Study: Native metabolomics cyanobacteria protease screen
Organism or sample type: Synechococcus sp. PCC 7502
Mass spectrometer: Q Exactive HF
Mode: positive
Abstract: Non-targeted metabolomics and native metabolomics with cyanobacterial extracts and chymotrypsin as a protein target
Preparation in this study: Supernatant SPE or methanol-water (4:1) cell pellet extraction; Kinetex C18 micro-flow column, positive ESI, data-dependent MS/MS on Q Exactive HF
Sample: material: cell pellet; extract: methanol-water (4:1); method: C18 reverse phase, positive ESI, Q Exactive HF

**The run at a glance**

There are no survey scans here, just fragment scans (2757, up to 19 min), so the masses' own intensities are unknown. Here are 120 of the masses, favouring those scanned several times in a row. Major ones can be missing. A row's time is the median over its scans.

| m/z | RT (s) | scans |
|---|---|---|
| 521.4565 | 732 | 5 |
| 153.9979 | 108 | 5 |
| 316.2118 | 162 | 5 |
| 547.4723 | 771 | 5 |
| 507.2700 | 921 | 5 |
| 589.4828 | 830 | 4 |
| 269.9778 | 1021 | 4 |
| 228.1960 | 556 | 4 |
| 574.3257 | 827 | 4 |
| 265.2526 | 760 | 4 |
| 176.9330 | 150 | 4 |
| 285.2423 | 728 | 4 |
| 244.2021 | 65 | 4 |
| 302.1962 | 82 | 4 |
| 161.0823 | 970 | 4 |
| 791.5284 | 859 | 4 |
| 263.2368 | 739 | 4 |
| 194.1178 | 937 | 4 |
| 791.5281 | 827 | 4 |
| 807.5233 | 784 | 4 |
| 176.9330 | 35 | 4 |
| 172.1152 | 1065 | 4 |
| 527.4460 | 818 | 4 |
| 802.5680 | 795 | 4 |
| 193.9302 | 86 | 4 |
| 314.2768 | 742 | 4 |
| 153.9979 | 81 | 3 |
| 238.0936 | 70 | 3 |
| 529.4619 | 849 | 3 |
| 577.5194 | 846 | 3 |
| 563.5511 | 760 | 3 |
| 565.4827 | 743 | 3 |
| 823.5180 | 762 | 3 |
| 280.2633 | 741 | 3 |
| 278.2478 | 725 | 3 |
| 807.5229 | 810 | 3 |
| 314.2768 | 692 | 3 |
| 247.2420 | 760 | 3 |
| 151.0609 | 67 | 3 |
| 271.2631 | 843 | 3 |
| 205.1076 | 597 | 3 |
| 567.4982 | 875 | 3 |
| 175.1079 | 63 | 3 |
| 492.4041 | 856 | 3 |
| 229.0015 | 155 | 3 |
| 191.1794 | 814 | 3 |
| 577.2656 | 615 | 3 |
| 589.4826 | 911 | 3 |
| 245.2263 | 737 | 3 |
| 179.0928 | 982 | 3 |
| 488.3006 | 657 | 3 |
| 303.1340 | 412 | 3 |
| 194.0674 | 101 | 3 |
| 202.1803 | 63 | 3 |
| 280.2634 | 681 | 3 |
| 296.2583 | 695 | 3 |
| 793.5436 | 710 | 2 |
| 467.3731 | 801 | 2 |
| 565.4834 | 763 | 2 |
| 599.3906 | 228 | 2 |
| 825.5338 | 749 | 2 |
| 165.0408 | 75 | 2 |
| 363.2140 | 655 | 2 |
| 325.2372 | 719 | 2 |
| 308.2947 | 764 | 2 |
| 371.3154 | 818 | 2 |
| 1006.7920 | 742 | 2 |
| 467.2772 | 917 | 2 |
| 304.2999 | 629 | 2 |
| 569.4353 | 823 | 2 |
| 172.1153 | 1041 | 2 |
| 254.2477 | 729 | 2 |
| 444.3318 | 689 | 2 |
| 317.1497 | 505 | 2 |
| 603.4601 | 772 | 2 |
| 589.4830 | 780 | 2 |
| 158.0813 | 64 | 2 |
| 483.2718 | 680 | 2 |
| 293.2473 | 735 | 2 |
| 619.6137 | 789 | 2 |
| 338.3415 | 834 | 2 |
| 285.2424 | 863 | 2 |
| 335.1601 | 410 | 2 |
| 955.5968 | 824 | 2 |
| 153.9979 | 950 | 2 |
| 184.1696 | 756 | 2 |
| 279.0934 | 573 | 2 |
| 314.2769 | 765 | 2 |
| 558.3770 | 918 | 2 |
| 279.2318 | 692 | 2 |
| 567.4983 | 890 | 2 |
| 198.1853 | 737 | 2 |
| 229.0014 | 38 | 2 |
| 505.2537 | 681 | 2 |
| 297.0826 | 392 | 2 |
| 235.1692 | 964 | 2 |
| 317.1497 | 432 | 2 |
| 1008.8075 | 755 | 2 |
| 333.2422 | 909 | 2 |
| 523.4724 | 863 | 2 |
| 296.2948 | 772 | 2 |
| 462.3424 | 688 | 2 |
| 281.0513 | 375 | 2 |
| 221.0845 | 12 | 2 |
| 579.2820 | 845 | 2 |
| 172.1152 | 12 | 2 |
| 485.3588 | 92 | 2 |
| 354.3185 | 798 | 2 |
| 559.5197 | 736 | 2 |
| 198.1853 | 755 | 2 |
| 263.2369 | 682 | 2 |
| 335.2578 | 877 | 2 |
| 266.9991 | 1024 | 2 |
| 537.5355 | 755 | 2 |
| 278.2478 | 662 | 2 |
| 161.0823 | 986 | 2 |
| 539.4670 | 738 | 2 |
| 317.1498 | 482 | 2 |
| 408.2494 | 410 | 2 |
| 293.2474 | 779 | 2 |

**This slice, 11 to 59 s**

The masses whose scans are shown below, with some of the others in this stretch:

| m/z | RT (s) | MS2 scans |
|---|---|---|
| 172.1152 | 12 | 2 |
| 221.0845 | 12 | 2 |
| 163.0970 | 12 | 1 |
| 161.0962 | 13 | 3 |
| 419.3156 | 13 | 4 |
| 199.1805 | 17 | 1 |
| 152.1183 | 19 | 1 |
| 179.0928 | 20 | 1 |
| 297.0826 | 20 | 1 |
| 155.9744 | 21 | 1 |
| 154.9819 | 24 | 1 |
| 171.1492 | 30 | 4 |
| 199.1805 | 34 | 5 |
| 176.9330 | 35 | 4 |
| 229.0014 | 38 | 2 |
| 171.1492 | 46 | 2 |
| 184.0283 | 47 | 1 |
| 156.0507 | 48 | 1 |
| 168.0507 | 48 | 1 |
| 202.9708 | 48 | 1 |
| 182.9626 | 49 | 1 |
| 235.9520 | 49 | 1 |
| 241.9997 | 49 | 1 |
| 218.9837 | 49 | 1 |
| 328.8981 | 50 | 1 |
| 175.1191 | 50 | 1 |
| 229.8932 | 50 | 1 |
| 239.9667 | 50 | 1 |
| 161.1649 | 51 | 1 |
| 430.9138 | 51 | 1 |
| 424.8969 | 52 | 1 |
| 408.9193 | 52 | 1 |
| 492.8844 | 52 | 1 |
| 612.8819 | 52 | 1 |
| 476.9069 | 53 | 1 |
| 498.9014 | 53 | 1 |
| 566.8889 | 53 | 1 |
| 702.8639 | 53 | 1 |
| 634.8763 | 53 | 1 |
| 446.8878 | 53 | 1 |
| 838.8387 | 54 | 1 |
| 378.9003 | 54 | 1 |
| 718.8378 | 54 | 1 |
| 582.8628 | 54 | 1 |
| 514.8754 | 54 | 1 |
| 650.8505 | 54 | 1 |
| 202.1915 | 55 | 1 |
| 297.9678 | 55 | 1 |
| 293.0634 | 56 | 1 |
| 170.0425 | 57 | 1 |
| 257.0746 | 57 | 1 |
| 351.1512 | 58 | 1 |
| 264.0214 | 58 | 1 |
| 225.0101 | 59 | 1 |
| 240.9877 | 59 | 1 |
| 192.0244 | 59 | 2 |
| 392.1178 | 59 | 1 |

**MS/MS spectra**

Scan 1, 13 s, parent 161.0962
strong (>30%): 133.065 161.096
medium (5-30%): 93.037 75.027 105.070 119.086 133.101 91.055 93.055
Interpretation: Composition C11H13O+; not identified further.
Assigned peaks:
  91.055 C7H7+ (C4H6O lost)
  105.070 C8H9+ (C3H4O lost)
  119.086 C9H11+ (C2H2O lost)
  133.065 C9H9O+ (C2H4 lost)
  133.101 C10H13+ (CO lost)
  161.096 precursor

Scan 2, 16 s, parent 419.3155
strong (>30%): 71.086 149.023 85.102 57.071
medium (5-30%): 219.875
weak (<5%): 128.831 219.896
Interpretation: Level 4: C26H43O4+.
Assigned peaks:
  57.071 C4H9+
  71.086 C5H11+
  85.102 C6H13+
  149.023 C8H5O3+

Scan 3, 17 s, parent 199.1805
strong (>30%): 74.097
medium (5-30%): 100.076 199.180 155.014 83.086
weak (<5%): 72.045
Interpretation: Ion C11H23N2O+, likely [M+H]+ of C11H22N2O; structure open. Class: Organic carbonic acids and derivatives.
Chance of each structure for C11H22N2O [M+H]+:
  3-cyclohexyl-1,1-diethylurea, CCN(CC)C(=O)NC1CCCCC1: 20%
  not listed: 80%
Assigned peaks:
  72.045 C3H6NO+
  74.097 C4H12N+
  83.086 C6H11+
  100.076 C5H10NO+ (C6H13N lost)
  199.180 precursor

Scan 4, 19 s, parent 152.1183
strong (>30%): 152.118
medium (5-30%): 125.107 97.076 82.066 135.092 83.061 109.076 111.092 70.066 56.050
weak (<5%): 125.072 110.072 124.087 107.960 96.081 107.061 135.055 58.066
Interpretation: Composition C8H14N3+; not identified further.
Assigned peaks:
  56.050 C3H6N+ (C5H8N2 lost)
  58.066 C3H8N+ (C5H6N2 lost)
  70.066 C4H8N+ (C4H6N2 lost)
  82.066 C5H8N+ (C3H6N2 lost)
  83.061 C4H7N2+ (C4H7N lost)
  96.081 C6H10N+ (C2H4N2 lost)
  97.076 C5H9N2+ (C3H5N lost)
  107.061 C6H7N2+ (C2H7N lost)
  109.076 C6H9N2+ (C2H5N lost)
  110.072 C5H8N3+ (C3H6 lost)
  111.092 C6H11N2+ (C2H3N lost)
  124.087 C6H10N3+ (C2H4 lost)
  125.107 C7H13N2+ (HCN lost)
  135.092 C8H11N2+ (NH3 lost)
  152.118 precursor

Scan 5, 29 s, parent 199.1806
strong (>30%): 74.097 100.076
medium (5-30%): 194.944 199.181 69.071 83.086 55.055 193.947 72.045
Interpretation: Ion C11H23N2O+, likely [M+H]+ of C11H22N2O; structure open.
Chance of each structure for C11H22N2O [M+H]+:
  3-cyclohexyl-1,1-diethylurea, CCN(CC)C(=O)NC1CCCCC1: 20%
  not listed: 80%
Assigned peaks:
  55.055 C4H7+
  69.071 C5H9+
  72.045 C3H6NO+
  74.097 C4H12N+
  83.086 C6H11+
  100.076 C5H10NO+ (C6H13N lost)
  199.181 precursor

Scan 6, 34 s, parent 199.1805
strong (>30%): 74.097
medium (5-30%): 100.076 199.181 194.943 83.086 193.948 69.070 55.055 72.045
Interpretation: Ion C11H23N2O+, likely [M+H]+ of C11H22N2O; structure open.
Chance of each structure for C11H22N2O [M+H]+:
  3-cyclohexyl-1,1-diethylurea, CCN(CC)C(=O)NC1CCCCC1: 20%
  not listed: 80%
Assigned peaks:
  55.055 C4H7+
  69.070 C5H9+
  72.045 C3H6NO+
  74.097 C4H12N+
  83.086 C6H11+
  100.076 C5H10NO+ (C6H13N lost)
  199.181 precursor

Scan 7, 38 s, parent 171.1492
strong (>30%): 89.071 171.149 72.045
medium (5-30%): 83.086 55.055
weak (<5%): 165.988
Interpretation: Ion C9H19N2O+, likely [M+H]+ of C9H18N2O; structure open.
Chance of each structure for C9H18N2O [M+H]+:
  3-Cyclohexyl-1,1-dimethylurea, CN(C)C(=O)NC1CCCCC1: 28%
  not listed: 72%
Assigned peaks:
  55.055 C4H7+
  72.045 C3H6NO+ (C6H13N lost)
  83.086 C6H11+ (C3H8N2O lost)
  89.071 C3H9N2O+ (C6H10 lost)
  171.149 precursor

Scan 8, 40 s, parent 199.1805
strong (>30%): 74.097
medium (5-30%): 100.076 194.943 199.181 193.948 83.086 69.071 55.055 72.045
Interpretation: Ion C11H23N2O+, likely [M+H]+ of C11H22N2O; structure open.
Chance of each structure for C11H22N2O [M+H]+:
  3-cyclohexyl-1,1-diethylurea, CCN(CC)C(=O)NC1CCCCC1: 20%
  not listed: 80%
Assigned peaks:
  55.055 C4H7+
  69.071 C5H9+
  72.045 C3H6NO+
  74.097 C4H12N+
  83.086 C6H11+
  100.076 C5H10NO+ (C6H13N lost)
  199.181 precursor

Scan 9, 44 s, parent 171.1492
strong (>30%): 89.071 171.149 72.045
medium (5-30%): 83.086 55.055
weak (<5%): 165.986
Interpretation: Ion C9H19N2O+, likely [M+H]+ of C9H18N2O; structure open.
Chance of each structure for C9H18N2O [M+H]+:
  3-Cyclohexyl-1,1-dimethylurea, CN(C)C(=O)NC1CCCCC1: 28%
  not listed: 72%
Assigned peaks:
  55.055 C4H7+
  72.045 C3H6NO+ (C6H13N lost)
  83.086 C6H11+ (C3H8N2O lost)
  89.071 C3H9N2O+ (C6H10 lost)
  171.149 precursor

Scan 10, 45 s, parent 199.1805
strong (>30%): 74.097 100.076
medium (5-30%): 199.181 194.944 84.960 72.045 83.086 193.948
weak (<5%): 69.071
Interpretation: Ion C11H23N2O+, likely [M+H]+ of C11H22N2O; structure open.
Chance of each structure for C11H22N2O [M+H]+:
  3-cyclohexyl-1,1-diethylurea, CCN(CC)C(=O)NC1CCCCC1: 20%
  not listed: 80%
Assigned peaks:
  69.071 C5H9+
  72.045 C3H6NO+
  74.097 C4H12N+
  83.086 C6H11+
  100.076 C5H10NO+ (C6H13N lost)
  199.181 precursor

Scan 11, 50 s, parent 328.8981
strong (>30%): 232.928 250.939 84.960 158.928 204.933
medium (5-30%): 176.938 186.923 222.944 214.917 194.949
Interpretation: Likely inorganic or metal-containing ion.

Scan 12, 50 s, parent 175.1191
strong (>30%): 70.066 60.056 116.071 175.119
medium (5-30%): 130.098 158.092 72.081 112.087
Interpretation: [M+H]+ of Arginine (C6H14N4O2); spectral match. N=C(N)NCCCC(N)C(=O)O.
Assigned peaks:
  70.066 C4H8N+
  72.081 C4H10N+
  112.087 C5H10N3+ (CH5NO2 lost)
  116.071 C5H10NO2+ (*CCCC(N)C(=O)O)
  130.098 C5H12N3O+ (CH3NO lost)
  158.092 C6H12N3O2+ (NH3 lost)
  175.119 precursor

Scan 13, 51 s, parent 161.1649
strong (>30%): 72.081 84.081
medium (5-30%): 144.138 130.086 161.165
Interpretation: Ion C8H21N2O+, likely [M+H]+ of C8H20N2O; structure open. Class: Organonitrogen compounds.
Chance of each structure for C8H20N2O [M+H]+:
  4-(4-aminobutylamino)butan-1-ol, NCCCCNCCCCO: 38%
  CC(O)C(C)NCCCCN (in silico): 6%
  CC(C)(CO)NCCCCN (in silico): 3%
  CC(CCO)NCCCCN (in silico): 3%
  not listed: 50%
Assigned peaks:
  72.081 C4H10N+ (C4H11NO lost)
  84.081 C5H10N+
  144.138 C8H18NO+ (NH3 lost)
  161.165 precursor

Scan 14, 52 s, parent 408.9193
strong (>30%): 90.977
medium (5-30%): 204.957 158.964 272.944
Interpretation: Likely inorganic or metal-containing ion.

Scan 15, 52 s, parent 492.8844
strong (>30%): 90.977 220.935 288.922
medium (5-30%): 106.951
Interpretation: Likely inorganic or metal-containing ion.

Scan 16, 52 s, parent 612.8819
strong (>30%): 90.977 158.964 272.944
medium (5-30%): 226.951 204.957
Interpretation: Likely inorganic or metal-containing ion.

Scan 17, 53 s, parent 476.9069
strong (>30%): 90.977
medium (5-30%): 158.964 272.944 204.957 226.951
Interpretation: Likely inorganic or metal-containing ion.

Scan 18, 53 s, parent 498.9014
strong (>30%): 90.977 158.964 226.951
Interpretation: Likely salt cluster ion.

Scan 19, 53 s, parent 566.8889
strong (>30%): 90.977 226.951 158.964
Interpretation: Likely salt cluster ion.

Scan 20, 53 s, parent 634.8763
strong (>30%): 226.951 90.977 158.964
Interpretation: Likely salt cluster ion.

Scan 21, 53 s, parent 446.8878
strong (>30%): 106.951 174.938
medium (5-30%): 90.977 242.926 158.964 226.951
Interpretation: Likely inorganic or metal-containing ion.

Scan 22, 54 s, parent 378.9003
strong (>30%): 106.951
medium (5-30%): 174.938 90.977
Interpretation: Likely inorganic or metal-containing ion.

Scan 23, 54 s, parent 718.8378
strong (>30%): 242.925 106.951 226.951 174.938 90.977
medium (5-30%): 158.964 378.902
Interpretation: Probably not a sample metabolite as such: salt cluster ion, C10H10O20Na10K+.

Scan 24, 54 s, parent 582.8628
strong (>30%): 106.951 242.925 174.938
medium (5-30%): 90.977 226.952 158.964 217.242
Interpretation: Likely inorganic or metal-containing ion.

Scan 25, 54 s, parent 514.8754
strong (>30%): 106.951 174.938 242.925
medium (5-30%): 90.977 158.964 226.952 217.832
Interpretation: Likely inorganic or metal-containing ion.

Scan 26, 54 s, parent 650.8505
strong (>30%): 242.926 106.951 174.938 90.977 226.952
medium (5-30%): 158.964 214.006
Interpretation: Likely inorganic or metal-containing ion.

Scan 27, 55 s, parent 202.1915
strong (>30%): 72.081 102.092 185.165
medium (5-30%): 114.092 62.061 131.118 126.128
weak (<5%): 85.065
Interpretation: Likely N-[4-(4-aminobutylamino)butyl]acetamide, CC(=O)NCCCCNCCCCN (C10H23N3O, [M+H]+). Class: Carboximidic acids and derivatives.
Chance of each structure for C10H23N3O [M+H]+:
  N-[4-(4-aminobutylamino)butyl]acetamide, CC(=O)NCCCCNCCCCN: 71%
  not listed: 29%
Assigned peaks:
  62.061 C2H8NO+
  72.081 C4H10N+ (*CCCCN)
  85.065 C5H9O+
  102.092 C5H12NO+ (*CCCNC(C)=O)
  114.092 C6H12NO+ (*CCCCNC(C)=O)
  126.128 C8H16N+ (C2H8N2O lost)
  131.118 C6H15N2O+ (*NCCCCNC(C)=O)
  185.165 C10H21N2O+ (NH3 lost)

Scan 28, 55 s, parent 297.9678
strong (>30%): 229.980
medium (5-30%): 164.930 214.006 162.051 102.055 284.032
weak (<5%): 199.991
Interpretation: Probably not a sample metabolite as such: salt cluster ion, C6H8NO6Na3K+.

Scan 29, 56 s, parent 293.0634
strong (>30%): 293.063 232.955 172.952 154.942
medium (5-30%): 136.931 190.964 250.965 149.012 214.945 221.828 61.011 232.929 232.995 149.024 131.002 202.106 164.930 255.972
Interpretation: Likely inorganic or metal-containing ion.

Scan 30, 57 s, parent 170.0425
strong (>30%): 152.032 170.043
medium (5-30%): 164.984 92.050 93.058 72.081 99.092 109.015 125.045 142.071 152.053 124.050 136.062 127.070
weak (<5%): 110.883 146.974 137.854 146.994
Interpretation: Composition C5H9NNaO4+; not identified further. May be an in-source fragment.
Assigned peaks:
  152.032 C5H7NNaO3+ (H2O lost)
  170.043 precursor

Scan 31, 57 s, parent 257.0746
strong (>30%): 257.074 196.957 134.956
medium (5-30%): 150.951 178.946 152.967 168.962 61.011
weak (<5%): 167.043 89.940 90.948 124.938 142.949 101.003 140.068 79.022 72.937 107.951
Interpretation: Composition C8H14N2NaO6+; not identified further. Another ion of the same compound would help confirm this.

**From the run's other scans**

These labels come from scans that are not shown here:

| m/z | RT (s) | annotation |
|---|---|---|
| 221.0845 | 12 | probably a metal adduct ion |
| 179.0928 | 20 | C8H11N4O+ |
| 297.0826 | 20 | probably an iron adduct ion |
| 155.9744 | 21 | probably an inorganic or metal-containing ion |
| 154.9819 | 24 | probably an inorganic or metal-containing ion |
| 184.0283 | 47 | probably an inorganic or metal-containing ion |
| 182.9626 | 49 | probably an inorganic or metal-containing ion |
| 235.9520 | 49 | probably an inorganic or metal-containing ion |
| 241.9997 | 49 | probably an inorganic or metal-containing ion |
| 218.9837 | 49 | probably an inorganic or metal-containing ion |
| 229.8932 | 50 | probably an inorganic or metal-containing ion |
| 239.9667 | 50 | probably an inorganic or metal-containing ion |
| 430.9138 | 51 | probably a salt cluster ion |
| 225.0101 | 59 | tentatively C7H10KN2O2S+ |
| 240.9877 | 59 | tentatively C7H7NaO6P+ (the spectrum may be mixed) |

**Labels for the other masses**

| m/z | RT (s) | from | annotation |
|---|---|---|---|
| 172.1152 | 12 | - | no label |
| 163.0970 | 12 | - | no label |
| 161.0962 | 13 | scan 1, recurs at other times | C11H13O+ (perhaps background, or a peak's tail) |
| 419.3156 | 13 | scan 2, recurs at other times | C26H43O4+ (perhaps background, or a peak's tail) |
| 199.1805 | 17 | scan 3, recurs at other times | probably C11H22N2O [M+H]+ (perhaps background, or a peak's tail) |
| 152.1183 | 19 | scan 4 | C8H14N3+ |
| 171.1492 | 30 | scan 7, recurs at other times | probably C9H18N2O [M+H]+ (perhaps background, or a peak's tail) |
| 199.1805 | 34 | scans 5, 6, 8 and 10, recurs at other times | probably C11H22N2O [M+H]+ (perhaps background, or a peak's tail) |
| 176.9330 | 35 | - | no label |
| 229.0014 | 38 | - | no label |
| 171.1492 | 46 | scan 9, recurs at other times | probably C9H18N2O [M+H]+ (perhaps background, or a peak's tail) |
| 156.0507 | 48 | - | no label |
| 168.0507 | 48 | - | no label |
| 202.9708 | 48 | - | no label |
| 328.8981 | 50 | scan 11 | probably an inorganic or metal-containing ion |
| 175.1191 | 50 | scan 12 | putatively Arginine, C6H14N4O2 [M+H]+ |
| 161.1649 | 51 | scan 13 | probably C8H20N2O [M+H]+ |
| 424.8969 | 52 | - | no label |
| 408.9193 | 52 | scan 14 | probably an inorganic or metal-containing ion |
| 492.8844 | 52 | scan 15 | probably an inorganic or metal-containing ion |
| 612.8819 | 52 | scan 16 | probably an inorganic or metal-containing ion |
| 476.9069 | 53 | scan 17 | probably an inorganic or metal-containing ion |
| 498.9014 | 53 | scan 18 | probably a salt cluster ion |
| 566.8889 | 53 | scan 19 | probably a salt cluster ion |
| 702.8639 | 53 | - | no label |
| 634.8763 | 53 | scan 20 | probably a salt cluster ion |
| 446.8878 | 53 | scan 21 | probably an inorganic or metal-containing ion |
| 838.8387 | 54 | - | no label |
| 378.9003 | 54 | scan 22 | probably an inorganic or metal-containing ion |
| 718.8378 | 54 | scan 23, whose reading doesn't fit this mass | no label |
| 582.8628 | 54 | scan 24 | probably an inorganic or metal-containing ion |
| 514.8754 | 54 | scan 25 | probably an inorganic or metal-containing ion |
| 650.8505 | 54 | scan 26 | probably an inorganic or metal-containing ion |
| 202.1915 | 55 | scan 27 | likely N-[4-(4-aminobutylamino)butyl]acetamide, C10H23N3O [M+H]+ |
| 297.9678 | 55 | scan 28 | probably a salt cluster ion |
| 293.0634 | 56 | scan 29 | probably an inorganic or metal-containing ion |
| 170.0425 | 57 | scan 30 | probably C5H9NNaO4+ |
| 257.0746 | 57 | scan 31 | probably C8H14N2NaO6+ |
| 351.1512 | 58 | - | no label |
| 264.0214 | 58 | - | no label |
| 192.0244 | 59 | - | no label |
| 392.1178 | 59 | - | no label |